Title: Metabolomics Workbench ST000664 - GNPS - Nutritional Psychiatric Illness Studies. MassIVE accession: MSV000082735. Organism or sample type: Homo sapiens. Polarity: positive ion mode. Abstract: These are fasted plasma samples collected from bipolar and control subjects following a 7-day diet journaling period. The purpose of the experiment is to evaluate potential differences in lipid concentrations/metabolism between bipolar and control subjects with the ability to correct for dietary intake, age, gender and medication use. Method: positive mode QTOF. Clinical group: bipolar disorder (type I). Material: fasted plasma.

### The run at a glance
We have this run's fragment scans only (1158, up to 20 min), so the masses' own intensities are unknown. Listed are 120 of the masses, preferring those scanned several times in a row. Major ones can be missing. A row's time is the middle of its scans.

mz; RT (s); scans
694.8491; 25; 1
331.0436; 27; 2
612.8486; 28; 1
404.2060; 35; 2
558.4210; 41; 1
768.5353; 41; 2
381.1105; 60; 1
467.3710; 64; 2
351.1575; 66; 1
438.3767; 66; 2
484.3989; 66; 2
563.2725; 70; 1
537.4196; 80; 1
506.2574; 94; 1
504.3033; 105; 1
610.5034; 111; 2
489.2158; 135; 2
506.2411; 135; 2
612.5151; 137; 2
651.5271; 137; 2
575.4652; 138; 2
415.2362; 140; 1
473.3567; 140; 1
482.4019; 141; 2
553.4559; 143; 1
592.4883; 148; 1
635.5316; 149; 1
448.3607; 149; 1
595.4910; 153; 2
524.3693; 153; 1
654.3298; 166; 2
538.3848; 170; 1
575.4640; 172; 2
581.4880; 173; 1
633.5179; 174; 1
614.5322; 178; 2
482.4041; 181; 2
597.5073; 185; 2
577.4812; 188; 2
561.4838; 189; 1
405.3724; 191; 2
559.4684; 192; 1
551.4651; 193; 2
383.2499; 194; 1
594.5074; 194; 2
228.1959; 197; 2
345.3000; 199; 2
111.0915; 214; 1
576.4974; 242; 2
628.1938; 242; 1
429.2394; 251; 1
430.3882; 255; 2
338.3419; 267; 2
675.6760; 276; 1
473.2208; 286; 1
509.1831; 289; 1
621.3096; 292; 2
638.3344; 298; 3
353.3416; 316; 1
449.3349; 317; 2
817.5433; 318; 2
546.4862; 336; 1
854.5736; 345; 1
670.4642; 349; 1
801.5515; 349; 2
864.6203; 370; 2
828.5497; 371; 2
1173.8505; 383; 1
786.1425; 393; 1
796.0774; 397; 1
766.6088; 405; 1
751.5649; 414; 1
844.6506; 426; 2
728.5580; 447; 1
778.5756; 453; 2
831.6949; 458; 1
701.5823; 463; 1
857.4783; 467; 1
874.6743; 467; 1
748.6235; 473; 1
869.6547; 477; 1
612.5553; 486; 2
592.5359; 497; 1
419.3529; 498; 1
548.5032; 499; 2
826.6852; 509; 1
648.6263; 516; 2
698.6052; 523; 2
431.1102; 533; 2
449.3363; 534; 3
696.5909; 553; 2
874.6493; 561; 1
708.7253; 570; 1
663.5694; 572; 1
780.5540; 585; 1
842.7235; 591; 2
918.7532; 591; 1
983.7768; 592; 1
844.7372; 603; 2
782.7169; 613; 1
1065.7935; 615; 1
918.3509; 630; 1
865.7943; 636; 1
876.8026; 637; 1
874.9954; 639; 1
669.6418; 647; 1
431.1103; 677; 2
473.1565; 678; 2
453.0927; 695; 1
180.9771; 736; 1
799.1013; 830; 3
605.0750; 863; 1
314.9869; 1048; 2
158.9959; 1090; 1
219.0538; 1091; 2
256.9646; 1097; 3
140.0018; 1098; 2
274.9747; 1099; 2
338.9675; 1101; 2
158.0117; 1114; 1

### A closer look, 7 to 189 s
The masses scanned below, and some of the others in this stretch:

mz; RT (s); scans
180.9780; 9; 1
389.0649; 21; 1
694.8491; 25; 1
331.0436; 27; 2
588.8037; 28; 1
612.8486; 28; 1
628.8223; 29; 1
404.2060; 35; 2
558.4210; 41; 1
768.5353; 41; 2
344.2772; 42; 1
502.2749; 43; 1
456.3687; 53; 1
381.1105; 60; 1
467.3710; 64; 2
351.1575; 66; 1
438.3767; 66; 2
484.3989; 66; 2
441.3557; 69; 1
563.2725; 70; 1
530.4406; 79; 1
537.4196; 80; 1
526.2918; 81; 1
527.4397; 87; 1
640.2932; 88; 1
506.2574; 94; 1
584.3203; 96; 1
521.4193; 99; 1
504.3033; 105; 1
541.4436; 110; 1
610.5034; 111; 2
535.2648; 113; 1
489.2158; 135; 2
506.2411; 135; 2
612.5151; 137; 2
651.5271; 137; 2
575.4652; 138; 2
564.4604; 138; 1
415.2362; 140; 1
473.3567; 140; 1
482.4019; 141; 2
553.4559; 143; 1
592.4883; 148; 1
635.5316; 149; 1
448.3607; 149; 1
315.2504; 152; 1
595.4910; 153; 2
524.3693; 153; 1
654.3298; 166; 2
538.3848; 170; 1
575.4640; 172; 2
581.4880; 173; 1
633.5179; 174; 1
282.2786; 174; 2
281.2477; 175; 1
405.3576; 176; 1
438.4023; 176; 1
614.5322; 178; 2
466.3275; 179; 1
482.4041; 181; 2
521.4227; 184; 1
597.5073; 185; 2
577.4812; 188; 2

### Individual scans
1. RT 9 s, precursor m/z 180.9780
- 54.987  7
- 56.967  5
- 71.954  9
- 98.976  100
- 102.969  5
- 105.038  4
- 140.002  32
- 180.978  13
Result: Reads as inorganic or metal-containing ion. Estimated probability 0.80.

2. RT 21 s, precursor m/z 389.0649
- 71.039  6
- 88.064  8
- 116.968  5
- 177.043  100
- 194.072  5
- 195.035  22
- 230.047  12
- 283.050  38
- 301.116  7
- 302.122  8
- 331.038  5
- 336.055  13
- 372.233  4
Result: Ranked ion formulas (unconfirmed): C18H12F3N4OS+ 0.47.

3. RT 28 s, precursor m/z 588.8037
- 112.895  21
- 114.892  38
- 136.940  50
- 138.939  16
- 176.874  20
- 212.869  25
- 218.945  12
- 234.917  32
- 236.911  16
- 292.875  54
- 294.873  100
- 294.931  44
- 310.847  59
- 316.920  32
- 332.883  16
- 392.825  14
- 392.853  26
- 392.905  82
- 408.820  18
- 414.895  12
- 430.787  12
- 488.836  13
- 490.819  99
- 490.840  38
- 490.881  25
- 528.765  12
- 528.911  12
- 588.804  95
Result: Reads as inorganic or metal-containing ion. Estimated probability 0.80.

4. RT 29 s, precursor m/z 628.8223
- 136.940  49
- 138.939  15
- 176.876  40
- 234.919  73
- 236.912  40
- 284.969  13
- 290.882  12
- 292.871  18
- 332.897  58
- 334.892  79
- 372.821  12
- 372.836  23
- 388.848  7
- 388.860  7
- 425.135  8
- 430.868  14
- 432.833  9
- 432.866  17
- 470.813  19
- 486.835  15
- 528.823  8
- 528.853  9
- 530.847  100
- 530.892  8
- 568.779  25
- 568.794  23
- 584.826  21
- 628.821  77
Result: Reads as inorganic or metal-containing ion. Estimated probability 0.80.

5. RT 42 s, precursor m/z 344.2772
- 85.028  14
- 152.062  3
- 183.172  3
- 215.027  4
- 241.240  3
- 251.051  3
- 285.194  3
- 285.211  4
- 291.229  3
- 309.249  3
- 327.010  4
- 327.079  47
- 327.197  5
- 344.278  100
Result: Ion formula probably C19H38NO4+.

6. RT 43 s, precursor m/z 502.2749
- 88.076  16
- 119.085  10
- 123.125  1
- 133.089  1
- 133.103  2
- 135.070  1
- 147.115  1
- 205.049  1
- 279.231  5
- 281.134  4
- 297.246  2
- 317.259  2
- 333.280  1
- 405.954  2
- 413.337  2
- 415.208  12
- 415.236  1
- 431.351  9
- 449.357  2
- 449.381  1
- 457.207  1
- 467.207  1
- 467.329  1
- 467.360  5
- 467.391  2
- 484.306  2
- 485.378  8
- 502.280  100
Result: Low-mass fragments fit 119.085 C9H11+, 88.076 C4H10NO+.

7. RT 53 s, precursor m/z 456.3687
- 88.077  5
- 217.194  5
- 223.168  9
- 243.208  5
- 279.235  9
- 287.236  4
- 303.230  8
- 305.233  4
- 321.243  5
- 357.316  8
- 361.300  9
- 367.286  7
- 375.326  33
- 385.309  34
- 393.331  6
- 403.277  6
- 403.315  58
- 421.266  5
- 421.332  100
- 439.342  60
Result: Ion C26H50NO5+, likely [M+NH4]+ of C26H46O5; structure open. Estimated probability 0.84.
Peak formulas, by exact mass: 217.194: C16H25+; 305.233: C16H33O5+; 357.316: C25H41O+; 367.286: C22H39O4+ (C4H11NO lost); 375.326: C25H43O2+; 385.309: C26H41O2+; 421.332: C26H45O4+ (H2O + NH3 lost); 439.342: C26H47O5+ (NH3 lost)

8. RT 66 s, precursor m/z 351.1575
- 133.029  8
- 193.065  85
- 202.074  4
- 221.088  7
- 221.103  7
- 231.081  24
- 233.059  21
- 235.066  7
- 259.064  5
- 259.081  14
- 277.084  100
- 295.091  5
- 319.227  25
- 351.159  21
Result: Ranked ion formulas (unconfirmed): C14H27N2O6S+ 0.14.

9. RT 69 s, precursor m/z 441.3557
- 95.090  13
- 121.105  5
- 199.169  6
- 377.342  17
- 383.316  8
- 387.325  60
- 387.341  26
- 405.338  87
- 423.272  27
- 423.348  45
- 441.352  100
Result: Ion formula probably C26H49O5+. Estimated probability 0.72.
Peak formulas, by exact mass: 199.169: C12H23O2+; 377.342: C25H45O2+ (CH2O2 + H2O lost); 383.316: C23H43O4+ (C3H6O lost); 387.325: C26H43O2+ (3 H2O lost); 405.338: C26H45O3+ (2 H2O lost); 423.348: C26H47O4+ (H2O lost)
Ranked candidates for C26H48O5 [M+H]+: CCCCCCCCCCCCCCCC(O)CC(O)CC(O)CC1CC=CC(=O)O1, p=0.38; Passifloricin A, CCCCCCCCCCCCCCC(O)CCC(O)CC(O)CC1CC=CC(=O)O1, p=0.09; something else, p=0.53

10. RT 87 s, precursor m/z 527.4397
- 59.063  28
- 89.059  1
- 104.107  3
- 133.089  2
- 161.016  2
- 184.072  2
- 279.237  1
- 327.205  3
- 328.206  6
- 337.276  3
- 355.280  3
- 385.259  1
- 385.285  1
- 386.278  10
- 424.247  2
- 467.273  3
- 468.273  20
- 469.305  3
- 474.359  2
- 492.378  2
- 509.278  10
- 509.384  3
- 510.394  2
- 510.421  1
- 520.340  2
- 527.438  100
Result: Low-mass fragments fit 104.107 C5H14NO+, 89.059 C4H9O2+.

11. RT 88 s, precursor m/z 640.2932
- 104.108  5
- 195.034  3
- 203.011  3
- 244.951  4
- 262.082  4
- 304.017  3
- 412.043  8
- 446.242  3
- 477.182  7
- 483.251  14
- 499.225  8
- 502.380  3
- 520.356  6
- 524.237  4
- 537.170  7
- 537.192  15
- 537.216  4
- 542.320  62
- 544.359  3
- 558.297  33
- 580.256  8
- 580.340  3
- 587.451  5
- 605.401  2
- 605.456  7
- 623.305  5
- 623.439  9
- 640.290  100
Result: Losses from the precursor: H3PO4 to 542.320. Low-mass fragments fit 104.108 C5H14NO+.

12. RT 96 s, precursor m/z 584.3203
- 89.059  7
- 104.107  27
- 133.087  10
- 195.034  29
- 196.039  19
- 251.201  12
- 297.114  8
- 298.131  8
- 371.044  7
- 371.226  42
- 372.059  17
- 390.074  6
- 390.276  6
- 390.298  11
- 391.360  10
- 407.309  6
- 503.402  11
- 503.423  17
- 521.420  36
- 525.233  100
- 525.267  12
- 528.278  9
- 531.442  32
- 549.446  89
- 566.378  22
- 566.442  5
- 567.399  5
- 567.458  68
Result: Low-mass fragments fit 133.087 C6H13O3+, 104.107 C5H14NO+.

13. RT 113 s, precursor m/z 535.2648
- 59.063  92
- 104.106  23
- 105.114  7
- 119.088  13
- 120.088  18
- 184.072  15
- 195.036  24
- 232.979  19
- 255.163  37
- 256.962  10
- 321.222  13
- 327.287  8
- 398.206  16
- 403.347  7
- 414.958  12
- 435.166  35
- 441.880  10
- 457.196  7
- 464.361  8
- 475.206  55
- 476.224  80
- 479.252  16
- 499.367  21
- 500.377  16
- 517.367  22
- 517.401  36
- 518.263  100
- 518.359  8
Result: Low-mass fragments fit 105.114 C3H13N4+.

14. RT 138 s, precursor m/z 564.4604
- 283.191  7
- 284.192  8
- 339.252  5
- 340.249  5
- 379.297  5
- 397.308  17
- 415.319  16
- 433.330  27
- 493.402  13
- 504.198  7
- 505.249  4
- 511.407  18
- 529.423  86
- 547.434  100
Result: Losses from the precursor: NH3 to 547.434, H2O + NH3 to 529.423.

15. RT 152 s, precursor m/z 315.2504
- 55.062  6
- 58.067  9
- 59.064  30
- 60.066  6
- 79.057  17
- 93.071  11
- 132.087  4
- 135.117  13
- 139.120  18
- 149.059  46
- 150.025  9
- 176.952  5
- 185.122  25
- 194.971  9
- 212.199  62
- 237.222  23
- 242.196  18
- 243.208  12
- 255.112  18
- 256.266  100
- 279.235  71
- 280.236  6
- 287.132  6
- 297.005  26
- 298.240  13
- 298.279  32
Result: Low-mass fragments fit 93.071 C7H9+.

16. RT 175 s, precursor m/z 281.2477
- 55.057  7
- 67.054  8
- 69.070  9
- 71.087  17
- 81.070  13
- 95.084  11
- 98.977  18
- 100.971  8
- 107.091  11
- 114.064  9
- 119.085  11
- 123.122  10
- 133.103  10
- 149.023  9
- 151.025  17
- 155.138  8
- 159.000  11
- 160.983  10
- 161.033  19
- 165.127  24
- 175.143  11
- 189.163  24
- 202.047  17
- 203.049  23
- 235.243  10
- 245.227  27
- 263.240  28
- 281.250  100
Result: Losses from the precursor: 2 H2O to 245.227, CH2O2 to 235.243. Low-mass fragments fit 81.070 C6H9+, 69.070 C5H9+, 67.054 C5H7+.

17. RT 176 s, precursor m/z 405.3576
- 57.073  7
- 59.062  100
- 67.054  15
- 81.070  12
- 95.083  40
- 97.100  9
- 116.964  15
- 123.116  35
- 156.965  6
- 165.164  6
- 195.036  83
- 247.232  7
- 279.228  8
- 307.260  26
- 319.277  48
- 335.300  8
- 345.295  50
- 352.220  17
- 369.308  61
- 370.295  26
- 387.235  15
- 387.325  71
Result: Low-mass fragments fit 165.164 C12H21+, 81.070 C6H9+, 67.054 C5H7+.

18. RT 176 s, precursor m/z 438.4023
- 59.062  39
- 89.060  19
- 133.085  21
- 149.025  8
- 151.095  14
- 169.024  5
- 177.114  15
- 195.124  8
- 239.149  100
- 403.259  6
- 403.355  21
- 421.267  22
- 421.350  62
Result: Low-mass fragments fit 169.024 C6H5N2O4+, 89.060 C4H9O2+.

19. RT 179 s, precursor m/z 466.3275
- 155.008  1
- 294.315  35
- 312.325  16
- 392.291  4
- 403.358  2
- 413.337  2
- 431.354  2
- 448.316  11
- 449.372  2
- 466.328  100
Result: Ion C23H49NO6P+, likely [M+H]+ of C23H48NO6P; structure open. Estimated probability 0.97. Likely class: Glycerophospholipids.
Peak formulas, by exact mass: 294.315: C20H40N+; 312.325: C20H42NO+; 392.291: C20H43NO4P+ (C3H6O2 lost); 466.328: precursor

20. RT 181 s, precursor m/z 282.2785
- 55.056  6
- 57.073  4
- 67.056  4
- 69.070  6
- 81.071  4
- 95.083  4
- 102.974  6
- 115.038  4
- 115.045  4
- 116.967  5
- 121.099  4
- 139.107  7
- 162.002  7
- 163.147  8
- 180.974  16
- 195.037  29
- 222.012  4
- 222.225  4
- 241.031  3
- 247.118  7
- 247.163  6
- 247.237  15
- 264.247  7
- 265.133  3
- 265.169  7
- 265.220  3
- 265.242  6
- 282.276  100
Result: Low-mass fragments fit 81.071 C6H9+, 69.070 C5H9+.

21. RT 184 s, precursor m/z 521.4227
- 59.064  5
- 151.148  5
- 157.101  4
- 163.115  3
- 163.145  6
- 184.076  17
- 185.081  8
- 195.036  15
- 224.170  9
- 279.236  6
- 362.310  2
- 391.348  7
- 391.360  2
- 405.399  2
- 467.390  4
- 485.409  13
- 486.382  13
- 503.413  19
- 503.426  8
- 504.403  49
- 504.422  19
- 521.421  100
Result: Losses from the precursor: H2O to 503.413. Low-mass fragments fit 157.101 C12H13+, 151.148 C11H19+.

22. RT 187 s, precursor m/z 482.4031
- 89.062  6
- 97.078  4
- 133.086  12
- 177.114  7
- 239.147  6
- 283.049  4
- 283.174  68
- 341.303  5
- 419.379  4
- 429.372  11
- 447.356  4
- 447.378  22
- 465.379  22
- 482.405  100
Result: Ion C25H56NO7+, likely [M+NH4]+ of C25H52O7; structure open. Estimated probability 0.95. Likely class: Organooxygen compounds.
Peak formulas, by exact mass: 283.174: C12H27O7+; 465.379: C25H53O7+ (NH3 lost); 482.405: precursor
Ranked candidates for C25H52O7 [M+NH4]+: CCCCCCCCCCCCCOCCOCCOCCOCCOCCOCCO, p=0.20; CCCCCCCCCCCC(C)OCCOCCOCCOCCOCCOCCO (in silico), p=0.05; something else, p=0.75

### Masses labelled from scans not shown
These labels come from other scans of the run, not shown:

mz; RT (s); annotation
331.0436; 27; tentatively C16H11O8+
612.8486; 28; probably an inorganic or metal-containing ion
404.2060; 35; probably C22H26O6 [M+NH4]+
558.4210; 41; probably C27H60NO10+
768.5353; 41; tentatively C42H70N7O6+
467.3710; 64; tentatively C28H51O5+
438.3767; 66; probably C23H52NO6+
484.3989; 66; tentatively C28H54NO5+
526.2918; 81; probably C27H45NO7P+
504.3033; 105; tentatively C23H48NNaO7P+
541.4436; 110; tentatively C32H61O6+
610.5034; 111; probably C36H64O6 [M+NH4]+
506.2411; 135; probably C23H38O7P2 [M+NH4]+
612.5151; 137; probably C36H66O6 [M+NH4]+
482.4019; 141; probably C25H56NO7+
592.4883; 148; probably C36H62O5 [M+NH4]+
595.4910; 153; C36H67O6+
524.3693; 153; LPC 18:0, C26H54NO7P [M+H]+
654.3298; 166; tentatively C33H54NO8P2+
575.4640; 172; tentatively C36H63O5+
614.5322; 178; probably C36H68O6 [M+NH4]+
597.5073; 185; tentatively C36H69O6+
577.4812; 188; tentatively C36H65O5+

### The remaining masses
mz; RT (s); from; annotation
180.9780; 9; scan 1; probably an inorganic or metal-containing ion
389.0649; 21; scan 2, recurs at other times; unknown (perhaps background, or a peak's tail)
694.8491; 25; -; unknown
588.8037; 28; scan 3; probably an inorganic or metal-containing ion
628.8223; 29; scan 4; probably an inorganic or metal-containing ion
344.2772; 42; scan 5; tentatively C19H38NO4+
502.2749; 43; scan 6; unknown
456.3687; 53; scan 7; probably C26H46O5 [M+NH4]+
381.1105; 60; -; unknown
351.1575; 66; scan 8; unknown
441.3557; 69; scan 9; tentatively C26H49O5+
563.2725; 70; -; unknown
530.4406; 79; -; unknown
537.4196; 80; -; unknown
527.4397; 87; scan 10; unknown
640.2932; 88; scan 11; unknown
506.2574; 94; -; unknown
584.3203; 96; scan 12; unknown
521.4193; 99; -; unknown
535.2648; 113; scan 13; unknown
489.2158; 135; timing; probably [M+H]+ of the molecule that gives 506.2411 (C23H38O7P2)
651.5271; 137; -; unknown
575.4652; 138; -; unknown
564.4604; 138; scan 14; unknown
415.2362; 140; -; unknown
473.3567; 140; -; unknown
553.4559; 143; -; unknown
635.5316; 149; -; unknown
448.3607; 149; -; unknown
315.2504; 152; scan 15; unknown
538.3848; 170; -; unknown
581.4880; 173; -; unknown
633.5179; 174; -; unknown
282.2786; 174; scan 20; unknown
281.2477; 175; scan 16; unknown
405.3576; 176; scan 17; unknown
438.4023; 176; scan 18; unknown
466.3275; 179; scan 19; probably C23H48NO6P [M+H]+
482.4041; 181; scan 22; probably C25H52O7 [M+NH4]+
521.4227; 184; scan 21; unknown

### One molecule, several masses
- At 135 s, 2 masses probably come from one molecule, C23H38O7P2: 506.2411 [M+NH4]+ and 489.2158 [M+H]+.